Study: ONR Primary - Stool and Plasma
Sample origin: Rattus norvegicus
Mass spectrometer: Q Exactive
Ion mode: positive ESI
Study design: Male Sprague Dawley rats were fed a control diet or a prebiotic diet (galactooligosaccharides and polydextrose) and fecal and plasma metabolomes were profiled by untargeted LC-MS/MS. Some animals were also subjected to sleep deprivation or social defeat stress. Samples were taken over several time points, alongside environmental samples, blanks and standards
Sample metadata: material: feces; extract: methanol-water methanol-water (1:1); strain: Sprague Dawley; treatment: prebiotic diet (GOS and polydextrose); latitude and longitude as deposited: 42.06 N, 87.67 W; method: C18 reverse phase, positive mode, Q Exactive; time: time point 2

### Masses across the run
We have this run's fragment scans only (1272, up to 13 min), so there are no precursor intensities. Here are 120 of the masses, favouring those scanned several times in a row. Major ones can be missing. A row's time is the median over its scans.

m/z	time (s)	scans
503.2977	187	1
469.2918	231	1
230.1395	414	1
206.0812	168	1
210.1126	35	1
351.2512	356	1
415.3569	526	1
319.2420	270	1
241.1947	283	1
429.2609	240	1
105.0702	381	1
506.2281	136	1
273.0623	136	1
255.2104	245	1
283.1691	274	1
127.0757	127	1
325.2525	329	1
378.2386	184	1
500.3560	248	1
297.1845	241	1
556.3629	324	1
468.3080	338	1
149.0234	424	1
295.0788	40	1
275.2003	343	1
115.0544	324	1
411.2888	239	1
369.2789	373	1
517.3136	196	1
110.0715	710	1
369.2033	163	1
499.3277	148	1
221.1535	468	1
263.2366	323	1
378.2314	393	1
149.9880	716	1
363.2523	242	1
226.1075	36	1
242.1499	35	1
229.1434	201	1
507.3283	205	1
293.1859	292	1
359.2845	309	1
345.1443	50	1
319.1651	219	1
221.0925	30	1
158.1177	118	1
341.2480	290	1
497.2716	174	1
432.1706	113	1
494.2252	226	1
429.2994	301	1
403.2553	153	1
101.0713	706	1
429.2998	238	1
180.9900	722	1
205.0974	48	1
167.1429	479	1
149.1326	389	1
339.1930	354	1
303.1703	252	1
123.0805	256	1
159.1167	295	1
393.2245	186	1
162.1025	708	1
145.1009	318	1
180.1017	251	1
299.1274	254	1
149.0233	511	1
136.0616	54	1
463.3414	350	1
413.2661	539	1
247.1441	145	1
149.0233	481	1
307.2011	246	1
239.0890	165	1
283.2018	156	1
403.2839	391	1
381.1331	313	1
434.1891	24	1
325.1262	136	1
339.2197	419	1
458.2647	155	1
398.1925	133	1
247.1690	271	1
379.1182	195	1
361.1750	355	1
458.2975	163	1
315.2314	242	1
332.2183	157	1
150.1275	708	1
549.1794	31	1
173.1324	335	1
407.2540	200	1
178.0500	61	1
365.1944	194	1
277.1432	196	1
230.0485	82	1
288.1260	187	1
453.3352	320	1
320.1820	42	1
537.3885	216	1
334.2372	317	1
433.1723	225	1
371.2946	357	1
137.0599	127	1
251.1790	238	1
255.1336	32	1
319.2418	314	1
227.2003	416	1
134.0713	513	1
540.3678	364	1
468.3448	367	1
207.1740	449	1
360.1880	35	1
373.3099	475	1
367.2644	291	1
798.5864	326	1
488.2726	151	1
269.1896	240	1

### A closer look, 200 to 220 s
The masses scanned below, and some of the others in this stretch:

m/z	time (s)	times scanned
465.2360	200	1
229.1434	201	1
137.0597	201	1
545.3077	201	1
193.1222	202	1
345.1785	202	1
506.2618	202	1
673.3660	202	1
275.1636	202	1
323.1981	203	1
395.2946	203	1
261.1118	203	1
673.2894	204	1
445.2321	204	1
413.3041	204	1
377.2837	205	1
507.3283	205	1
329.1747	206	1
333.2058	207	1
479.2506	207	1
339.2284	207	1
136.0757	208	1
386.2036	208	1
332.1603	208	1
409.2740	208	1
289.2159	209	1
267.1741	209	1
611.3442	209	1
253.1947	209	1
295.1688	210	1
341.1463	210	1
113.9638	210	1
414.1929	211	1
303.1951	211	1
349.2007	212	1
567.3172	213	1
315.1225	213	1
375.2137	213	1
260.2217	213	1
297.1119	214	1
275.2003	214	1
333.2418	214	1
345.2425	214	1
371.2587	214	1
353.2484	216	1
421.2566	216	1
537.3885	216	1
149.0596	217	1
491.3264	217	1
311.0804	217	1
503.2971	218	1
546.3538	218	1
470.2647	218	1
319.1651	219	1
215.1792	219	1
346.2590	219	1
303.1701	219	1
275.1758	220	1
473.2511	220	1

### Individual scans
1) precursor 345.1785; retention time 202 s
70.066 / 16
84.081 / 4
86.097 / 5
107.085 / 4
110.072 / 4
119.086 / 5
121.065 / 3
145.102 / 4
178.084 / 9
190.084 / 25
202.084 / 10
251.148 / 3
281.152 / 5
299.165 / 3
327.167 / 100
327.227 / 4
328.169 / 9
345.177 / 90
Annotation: Small ions: 119.086 C9H11+, 86.097 C5H12N+, 70.066 C4H8N+. Commonly read as 70.066 (proline immonium), though other structures fit. Formula candidates: C17H26N2NaO4+, score 0.19.

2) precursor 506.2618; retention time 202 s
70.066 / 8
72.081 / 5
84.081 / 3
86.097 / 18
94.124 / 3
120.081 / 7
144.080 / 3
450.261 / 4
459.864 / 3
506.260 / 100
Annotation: Small ions: 120.081 C8H10N+, 86.097 C5H12N+, 84.081 C5H10N+. Commonly read as 120.081 (phenylalanine immonium), 86.097 (leucine or isoleucine immonium), 84.081 (lysine or pipecolate immonium), though other structures fit.

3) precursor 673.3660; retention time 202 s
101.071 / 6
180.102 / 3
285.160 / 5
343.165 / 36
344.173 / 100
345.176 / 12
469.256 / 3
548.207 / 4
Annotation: C32H49N8O8+; most likely C32H48N8O8 as [M+H]+. No structure assigned. (p = 0.87). Class: Polypeptides. A better scan would help confirm this.
Fragment ions:
- 101.071 C4H9N2O+
- 285.160 C17H21N2O2+
- 343.165 C19H23N2O4+
- 344.173 C17H22N5O3+

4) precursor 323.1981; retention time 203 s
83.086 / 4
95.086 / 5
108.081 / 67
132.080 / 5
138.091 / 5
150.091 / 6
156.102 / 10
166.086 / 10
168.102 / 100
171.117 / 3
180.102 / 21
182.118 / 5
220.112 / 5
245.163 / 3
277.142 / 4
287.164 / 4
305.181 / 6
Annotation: Small ions: 156.102 C8H14NO2+, 108.081 C7H10N+.

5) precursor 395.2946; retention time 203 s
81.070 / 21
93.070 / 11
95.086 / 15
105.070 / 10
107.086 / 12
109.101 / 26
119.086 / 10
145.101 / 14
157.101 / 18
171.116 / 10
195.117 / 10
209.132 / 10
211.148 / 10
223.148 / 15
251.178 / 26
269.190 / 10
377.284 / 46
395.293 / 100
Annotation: Neutral losses: H2O to 377.284. Small ions: 157.101 C12H13+, 145.101 C11H13+, 119.086 C9H11+, 109.101 C8H13+, 107.086 C8H11+, 105.070 C8H9+, 95.086 C7H11+, 93.070 C7H9+, 81.070 C6H9+.

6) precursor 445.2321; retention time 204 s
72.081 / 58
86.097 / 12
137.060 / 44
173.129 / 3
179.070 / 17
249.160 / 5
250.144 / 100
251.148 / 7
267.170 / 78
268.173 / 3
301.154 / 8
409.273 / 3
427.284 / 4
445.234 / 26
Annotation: Tentatively JBIR-94, COc1cc(CCC(=O)NCCCCNC(=O)CCc2ccc(O)c(OC)c2)ccc1O (C24H32N2O6, [M+H]+). (p = 0.69). Class: Phenols.
Possible structures for C24H32N2O6 [M+H]+ (probability):
- JBIR-94, COc1cc(CCC(=O)NCCCCNC(=O)CCc2ccc(O)c(OC)c2)ccc1O (0.69)
- something else (0.31)
Fragment ions:
- 72.081 C4H10N+
- 86.097 C5H12N+
- 137.060 C8H9O2+
- 179.070 C10H11O3+
- 249.160 C14H21N2O2+ loss of C10H12O4
- 250.144 C14H20NO3+ loss of C10H13NO3
- 267.170 C14H23N2O3+ loss of C10H10O3
- 301.154 C17H21N2O3+ loss of C7H12O3
- 445.234 C24H33N2O6+ (precursor)

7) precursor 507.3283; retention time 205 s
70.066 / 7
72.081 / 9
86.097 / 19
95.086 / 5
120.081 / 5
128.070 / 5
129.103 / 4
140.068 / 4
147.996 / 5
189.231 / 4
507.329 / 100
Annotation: Small ions: 129.103 C6H13N2O+, 120.081 C8H10N+, 86.097 C5H12N+, 72.081 C4H10N+. Commonly read as 120.081 (phenylalanine immonium), 86.097 (leucine or isoleucine immonium), though other structures fit.

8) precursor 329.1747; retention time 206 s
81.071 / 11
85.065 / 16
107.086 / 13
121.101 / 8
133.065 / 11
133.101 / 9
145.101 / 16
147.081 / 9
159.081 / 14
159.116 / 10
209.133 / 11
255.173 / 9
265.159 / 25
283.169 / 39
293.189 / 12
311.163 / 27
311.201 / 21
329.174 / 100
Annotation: C20H25O4+; most likely C20H24O4 as [M+H]+. No structure assigned.

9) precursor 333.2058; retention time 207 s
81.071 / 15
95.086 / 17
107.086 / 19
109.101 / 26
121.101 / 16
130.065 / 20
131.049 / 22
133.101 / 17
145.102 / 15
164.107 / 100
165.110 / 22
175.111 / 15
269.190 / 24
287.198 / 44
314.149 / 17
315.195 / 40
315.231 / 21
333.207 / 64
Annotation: C20H29O4+; most likely C20H28O4 as [M+H]+. No structure assigned. (p = 0.95).
Fragment ions:
- 81.071 C6H9+
- 95.086 C7H11+
- 107.086 C8H11+
- 109.101 C8H13+
- 121.101 C9H13+
- 131.049 C9H7O+
- 133.101 C10H13+
- 145.102 C11H13+ loss of C9H16O4
- 175.111 C12H15O+ loss of C8H14O3
- 269.190 C19H25O+ loss of CH2O2 + H2O
- 315.195 C20H27O3+ loss of H2O
- 333.207 C20H29O4+ (precursor)

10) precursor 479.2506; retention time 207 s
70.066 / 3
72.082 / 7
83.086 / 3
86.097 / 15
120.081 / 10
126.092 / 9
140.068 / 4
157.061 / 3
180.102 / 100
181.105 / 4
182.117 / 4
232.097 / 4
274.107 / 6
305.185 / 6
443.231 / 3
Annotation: Small ions: 126.092 C7H12NO+, 120.081 C8H10N+, 86.097 C5H12N+. Commonly read as 86.097 (leucine or isoleucine immonium), though other structures fit.

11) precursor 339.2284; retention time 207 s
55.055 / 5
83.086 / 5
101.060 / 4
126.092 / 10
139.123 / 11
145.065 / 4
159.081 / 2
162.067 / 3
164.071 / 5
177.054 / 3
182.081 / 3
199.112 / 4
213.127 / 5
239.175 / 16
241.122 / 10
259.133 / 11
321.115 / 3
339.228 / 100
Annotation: Small ions: 139.123 C8H15N2+, 126.092 C7H12NO+, 101.060 C5H9O2+, 83.086 C6H11+. Formula candidates: C18H31N2O4+, score 0.09.

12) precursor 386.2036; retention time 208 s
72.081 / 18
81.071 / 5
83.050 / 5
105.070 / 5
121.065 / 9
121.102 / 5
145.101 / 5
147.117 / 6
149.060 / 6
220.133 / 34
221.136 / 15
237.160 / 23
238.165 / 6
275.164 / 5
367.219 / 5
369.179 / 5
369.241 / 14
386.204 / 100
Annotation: Small ions: 147.117 C11H15+, 121.102 C9H13+, 121.065 C8H9O+, 105.070 C8H9+, 83.050 C5H7O+, 81.071 C6H9+, 72.081 C4H10N+.

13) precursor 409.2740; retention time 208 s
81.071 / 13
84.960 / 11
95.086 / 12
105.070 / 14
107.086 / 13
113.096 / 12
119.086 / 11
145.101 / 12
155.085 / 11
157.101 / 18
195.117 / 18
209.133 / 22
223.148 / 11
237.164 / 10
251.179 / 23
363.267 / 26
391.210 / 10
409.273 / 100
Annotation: Small ions: 157.101 C12H13+, 155.085 C12H11+, 145.101 C11H13+, 119.086 C9H11+, 113.096 C7H13O+, 107.086 C8H11+, 105.070 C8H9+, 95.086 C7H11+.

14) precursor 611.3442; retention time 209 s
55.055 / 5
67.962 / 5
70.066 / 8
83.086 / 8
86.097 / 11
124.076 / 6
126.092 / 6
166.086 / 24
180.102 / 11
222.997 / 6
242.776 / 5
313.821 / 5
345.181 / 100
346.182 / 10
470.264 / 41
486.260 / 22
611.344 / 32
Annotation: C33H47N4O7+; most likely C33H46N4O7 as [M+H]+. No structure assigned. (p = 0.87). Class: Tetrapyrroles and derivatives.
Possible structures for C33H46N4O7 [M+H]+ (probability):
- CCC1C(C=C2NC(Cc3[nH]c(CC4NC(=O)C(C(C)O)=C4C)c(C)c3CCC(=O)O)=C(CCC(=O)O)C2C)NC(=O)C1C (0.09)
- CCC1C(CC2=NC(Cc3[nH]c(CC4NC(=O)C(CCO)=C4C)c(C)c3CCC(=O)O)C(CCC(=O)O)=C2C)NC(=O)C1C (in silico) (0.07)
- CCC1=C(C)C(Cc2[nH]c(Cc3[nH]c(CC4NC(=O)C(C)C4CCO)c(C)c3CCC(=O)O)c(CCC(=O)O)c2C)NC1=O (in silico) (0.04)
- something else (0.80)
Fragment ions:
- 55.055 C4H7+
- 70.066 C4H8N+
- 83.086 C6H11+
- 86.097 C5H12N+
- 124.076 C7H10NO+
- 126.092 C7H12NO+
- 166.086 C9H12NO2+
- 180.102 C10H14NO2+
- 345.181 C19H25N2O4+
- 486.260 C26H36N3O6+ loss of C7H11NO
- 611.344 C33H47N4O7+ (precursor)

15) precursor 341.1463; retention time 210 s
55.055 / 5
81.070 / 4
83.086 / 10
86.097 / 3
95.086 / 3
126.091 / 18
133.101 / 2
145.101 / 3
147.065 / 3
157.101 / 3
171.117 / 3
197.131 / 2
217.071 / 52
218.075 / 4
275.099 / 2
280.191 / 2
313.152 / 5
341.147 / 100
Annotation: Best ion formula, uncertain: C17H22N2NaO4+. A better scan would help confirm this. (p = 0.72).
Fragment ions:
- 55.055 C4H7+
- 81.070 C6H9+
- 83.086 C6H11+
- 86.097 C5H12N+
- 95.086 C7H11+
- 126.091 C7H12NO+
- 133.101 C10H13+
- 145.101 C11H13+ loss of C6H9N2NaO4
- 147.065 C6H11O4+ loss of C11H11N2Na
- 157.101 C12H13+ loss of C5H9N2NaO4
- 171.117 C13H15+ loss of C4H7N2NaO4
- 217.071 C10H12NNaO3+•
- 313.152 C16H22N2NaO3+ loss of CO
- 341.147 C17H22N2NaO4+ (precursor)

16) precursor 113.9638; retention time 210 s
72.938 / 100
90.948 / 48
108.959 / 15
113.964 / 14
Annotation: Likely iron adduct ion: FeC2H4NO+. (p = 0.97)

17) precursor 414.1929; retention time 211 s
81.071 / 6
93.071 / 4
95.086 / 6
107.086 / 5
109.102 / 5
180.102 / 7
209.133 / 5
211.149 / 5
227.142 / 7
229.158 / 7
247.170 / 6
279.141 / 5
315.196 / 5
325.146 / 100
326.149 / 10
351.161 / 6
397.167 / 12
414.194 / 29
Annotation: Neutral losses: NH3 to 397.167. Small ions: 95.086 C7H11+, 81.071 C6H9+.

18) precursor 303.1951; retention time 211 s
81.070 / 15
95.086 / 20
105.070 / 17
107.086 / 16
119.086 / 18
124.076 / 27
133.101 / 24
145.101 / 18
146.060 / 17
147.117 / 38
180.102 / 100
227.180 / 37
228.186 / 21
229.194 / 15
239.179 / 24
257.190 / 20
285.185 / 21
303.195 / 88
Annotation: The ion is C19H27O3+. (p = 1.00).
Fragment ions:
- 81.070 C6H9+
- 95.086 C7H11+
- 105.070 C8H9+ loss of C11H18O3
- 107.086 C8H11+ loss of C11H16O3
- 119.086 C9H11+ loss of C10H16O3
- 133.101 C10H13+ loss of C9H14O3
- 145.101 C11H13+ loss of C8H14O3
- 147.117 C11H15+ loss of C8H12O3
- 227.180 C17H23+ loss of C2H4O3
- 229.194 C17H25+ loss of C2H2O3
- 257.190 C18H25O+ loss of CH2O2
- 285.185 C19H25O2+ loss of H2O
- 303.195 C19H27O3+ (precursor)

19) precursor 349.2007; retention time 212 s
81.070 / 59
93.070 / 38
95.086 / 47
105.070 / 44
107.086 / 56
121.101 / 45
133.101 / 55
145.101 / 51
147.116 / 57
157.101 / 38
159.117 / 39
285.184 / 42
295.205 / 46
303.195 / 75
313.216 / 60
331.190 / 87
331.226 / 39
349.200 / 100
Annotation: C20H29O5+; most likely C20H28O5 as [M+H]+. No structure assigned. (p = 0.84).
Fragment ions:
- 81.070 C6H9+
- 93.070 C7H9+
- 95.086 C7H11+
- 105.070 C8H9+
- 107.086 C8H11+
- 121.101 C9H13+
- 133.101 C10H13+
- 145.101 C11H13+
- 147.116 C11H15+
- 157.101 C12H13+ loss of C8H16O5
- 159.117 C12H15+ loss of C8H14O5
- 303.195 C19H27O3+ loss of CH2O2
- 331.190 C20H27O4+ loss of H2O
- 349.200 C20H29O5+ (precursor)

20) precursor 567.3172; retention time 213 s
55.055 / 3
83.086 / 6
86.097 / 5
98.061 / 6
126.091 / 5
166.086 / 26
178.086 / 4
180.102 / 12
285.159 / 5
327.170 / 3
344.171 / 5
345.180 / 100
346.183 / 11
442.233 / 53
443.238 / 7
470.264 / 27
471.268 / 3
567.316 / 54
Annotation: Small ions: 98.061 C5H8NO+, 86.097 C5H12N+, 83.086 C6H11+.

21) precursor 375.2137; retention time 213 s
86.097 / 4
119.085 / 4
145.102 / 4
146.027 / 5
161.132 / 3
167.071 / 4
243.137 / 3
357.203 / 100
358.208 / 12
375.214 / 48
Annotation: [M+Na]+ of C20H32O5; a weak lead is Prostaglandin E2, CCCCCC(O)C=CC1C(O)CC(=O)C1CC=CCCCC(=O)O or something close to it. (p = 0.58).
Possible structures for C20H32O5 [M+Na]+ (probability):
- Prostaglandin E2, CCCCCC(O)C=CC1C(O)CC(=O)C1CC=CCCCC(=O)O (0.37)
- PGI2, CCCCCC(O)C=CC1C(O)CC2OC(=CCCCC(=O)O)CC21 (0.27)
- Prostaglandin H2, CCCCCC(O)C=CC1C2CC(OO2)C1CC=CCCCC(=O)O (0.08)
- something else (0.28)
Fragment ions:
- 357.203 C20H30NaO4+ loss of H2O
- 375.214 C20H32NaO5+ (precursor)

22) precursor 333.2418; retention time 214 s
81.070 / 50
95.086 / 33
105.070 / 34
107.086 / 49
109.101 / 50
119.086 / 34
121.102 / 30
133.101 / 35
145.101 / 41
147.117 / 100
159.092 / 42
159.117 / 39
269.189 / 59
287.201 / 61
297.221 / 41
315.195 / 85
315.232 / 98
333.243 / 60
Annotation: C21H33O3+; most likely C21H32O3 as [M+H]+. No structure assigned. (p = 0.85). Class: Steroids and steroid derivatives.
Fragment ions:
- 81.070 C6H9+
- 95.086 C7H11+
- 105.070 C8H9+
- 107.086 C8H11+
- 109.101 C8H13+
- 119.086 C9H11+
- 121.102 C9H13+
- 133.101 C10H13+
- 145.101 C11H13+ loss of C10H20O3
- 147.117 C11H15+ loss of C10H18O3
- 159.117 C12H15+ loss of C9H18O3
- 287.201 C19H27O2+ loss of C2H6O
- 297.221 C21H29O+ loss of 2 H2O
- 315.232 C21H31O2+ loss of H2O
- 333.243 C21H33O3+ (precursor)

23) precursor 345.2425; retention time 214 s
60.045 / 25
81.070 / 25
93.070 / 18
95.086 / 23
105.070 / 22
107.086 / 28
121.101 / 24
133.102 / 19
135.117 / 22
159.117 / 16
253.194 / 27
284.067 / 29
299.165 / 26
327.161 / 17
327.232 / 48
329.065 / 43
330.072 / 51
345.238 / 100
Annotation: The ion is C22H33O3+. (p = 0.99).
Possible structures for C22H32O3 [M+H]+ (probability):
- Metenolone acetate, CC(=O)OC1CCC2C3CCC4CC(=O)C=C(C)C4(C)C3CCC12C (0.35)
- CC1C(=O)OC2CC3C4CCC5CC(=O)CCC5(C)C4CCC3(C)C21 (0.08)
- CC12CCC(=O)CC1CCC1C2CCC2(C)C1CCC21CCC(=O)O1 (0.08)
- something else (0.49)
Fragment ions:
- 81.070 C6H9+
- 93.070 C7H9+
- 95.086 C7H11+
- 105.070 C8H9+
- 107.086 C8H11+
- 121.101 C9H13+
- 133.102 C10H13+
- 135.117 C10H15+
- 159.117 C12H15+ loss of C10H18O3
- 327.232 C22H31O2+ loss of H2O

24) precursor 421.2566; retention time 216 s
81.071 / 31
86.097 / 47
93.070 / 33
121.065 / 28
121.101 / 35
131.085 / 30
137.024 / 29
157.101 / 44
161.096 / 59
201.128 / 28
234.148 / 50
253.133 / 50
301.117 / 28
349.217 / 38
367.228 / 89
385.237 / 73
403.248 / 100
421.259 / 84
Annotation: Neutral losses: H2O to 403.248, 2 H2O to 385.237. Small ions: 121.101 C9H13+, 121.065 C8H9O+, 93.070 C7H9+, 86.097 C5H12N+. Commonly read as 86.097 (leucine or isoleucine immonium), though other structures fit.

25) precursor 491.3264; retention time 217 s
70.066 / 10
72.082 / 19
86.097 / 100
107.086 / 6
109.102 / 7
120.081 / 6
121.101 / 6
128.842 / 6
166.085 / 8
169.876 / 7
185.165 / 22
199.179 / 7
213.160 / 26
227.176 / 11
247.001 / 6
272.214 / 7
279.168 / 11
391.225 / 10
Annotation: Small ions: 120.081 C8H10N+, 109.102 C8H13+, 107.086 C8H11+, 86.097 C5H12N+. Commonly read as 86.097 (leucine or isoleucine immonium), though other structures fit.

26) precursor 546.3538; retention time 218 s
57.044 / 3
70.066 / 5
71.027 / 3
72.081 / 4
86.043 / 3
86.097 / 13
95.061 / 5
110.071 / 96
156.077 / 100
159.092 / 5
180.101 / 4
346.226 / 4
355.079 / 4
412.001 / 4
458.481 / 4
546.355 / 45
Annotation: Tentatively CC(CCC(=O)O)C1CCC2C3C(O)CC4CC(NC(Cc5cnc[nH]5)C(=O)O)CCC4(C)C3CC(O)C12C (C30H47N3O6, [M+H]+). (p = 0.55). Class: Carboxylic acids and derivatives.
Possible structures for C30H47N3O6 [M+H]+ (probability):
- CC(CCC(=O)O)C1CCC2C3C(O)CC4CC(NC(Cc5cnc[nH]5)C(=O)O)CCC4(C)C3CC(O)C12C (0.55)
- something else (0.45)
Fragment ions:
- 70.066 C4H8N+
- 72.081 C4H10N+
- 86.097 C5H12N+
- 95.061 C5H7N2+
- 110.071 C5H8N3+
- 156.077 C6H10N3O2+
- 159.092 C10H11N2+
- 546.355 C30H48N3O6+ (precursor)

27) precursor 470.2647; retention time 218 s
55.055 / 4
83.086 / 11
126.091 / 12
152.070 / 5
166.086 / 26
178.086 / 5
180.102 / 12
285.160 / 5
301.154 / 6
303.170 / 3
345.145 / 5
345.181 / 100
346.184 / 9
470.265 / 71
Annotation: Best ion formula, uncertain: C26H36N3O5+. May be an in-source fragment. (p = 0.83).
Fragment ions:
- 55.055 C4H7+
- 83.086 C6H11+
- 126.091 C7H12NO+
- 152.070 C8H10NO2+
- 166.086 C9H12NO2+
- 178.086 C10H12NO2+
- 180.102 C10H14NO2+
- 285.160 C17H21N2O2+ loss of C9H15NO3
- 301.154 C17H21N2O3+ loss of C9H15NO2
- 345.145 C18H21N2O5+ loss of C8H15N
- 345.181 C19H25N2O4+ loss of C7H11NO
- 470.265 C26H36N3O5+ (precursor)

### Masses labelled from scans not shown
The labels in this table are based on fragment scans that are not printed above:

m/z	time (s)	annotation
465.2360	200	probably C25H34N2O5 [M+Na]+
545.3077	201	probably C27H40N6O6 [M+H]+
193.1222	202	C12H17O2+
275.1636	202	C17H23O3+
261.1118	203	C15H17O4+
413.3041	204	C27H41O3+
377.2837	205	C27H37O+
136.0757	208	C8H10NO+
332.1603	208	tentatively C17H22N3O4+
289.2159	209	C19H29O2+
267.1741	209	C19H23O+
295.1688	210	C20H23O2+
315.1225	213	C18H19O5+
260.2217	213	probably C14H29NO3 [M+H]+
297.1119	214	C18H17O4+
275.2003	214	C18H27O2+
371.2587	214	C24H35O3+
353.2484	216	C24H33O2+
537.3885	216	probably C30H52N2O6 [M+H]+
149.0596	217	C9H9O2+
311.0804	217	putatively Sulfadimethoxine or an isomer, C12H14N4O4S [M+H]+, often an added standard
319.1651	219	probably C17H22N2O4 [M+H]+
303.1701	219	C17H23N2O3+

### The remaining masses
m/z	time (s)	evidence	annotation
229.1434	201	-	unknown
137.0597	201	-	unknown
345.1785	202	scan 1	unknown
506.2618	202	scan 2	unknown
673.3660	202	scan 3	probably C32H48N8O8 [M+H]+
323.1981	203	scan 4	unknown
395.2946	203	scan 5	unknown
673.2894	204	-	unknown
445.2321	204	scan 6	tentatively JBIR-94, C24H32N2O6 [M+H]+
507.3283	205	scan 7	unknown
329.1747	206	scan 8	probably C20H24O4 [M+H]+
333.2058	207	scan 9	probably C20H28O4 [M+H]+
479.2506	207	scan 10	unknown
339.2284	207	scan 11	unknown
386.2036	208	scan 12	unknown
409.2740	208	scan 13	unknown
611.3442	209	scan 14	probably C33H46N4O7 [M+H]+
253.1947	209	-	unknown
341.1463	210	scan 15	tentatively C17H22N2NaO4+
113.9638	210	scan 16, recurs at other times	probably an iron adduct ion (perhaps background, or a peak's tail)
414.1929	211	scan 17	unknown
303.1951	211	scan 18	C19H27O3+
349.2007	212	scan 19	probably C20H28O5 [M+H]+
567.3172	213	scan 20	unknown
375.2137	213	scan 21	tentatively Prostaglandin E2 or an isomer, C20H32O5 [M+Na]+
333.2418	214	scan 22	probably C21H32O3 [M+H]+
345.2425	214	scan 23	C22H33O3+
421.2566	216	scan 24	unknown
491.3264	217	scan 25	unknown
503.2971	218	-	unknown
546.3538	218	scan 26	tentatively CC(CCC(=O)O)C1CCC2C3C(O)CC4CC(NC(Cc5cnc[nH]5)C(=O)O)CCC4(C)C3CC(O)C12C, C30H47N3O6 [M+H]+
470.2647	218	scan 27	tentatively C26H36N3O5+
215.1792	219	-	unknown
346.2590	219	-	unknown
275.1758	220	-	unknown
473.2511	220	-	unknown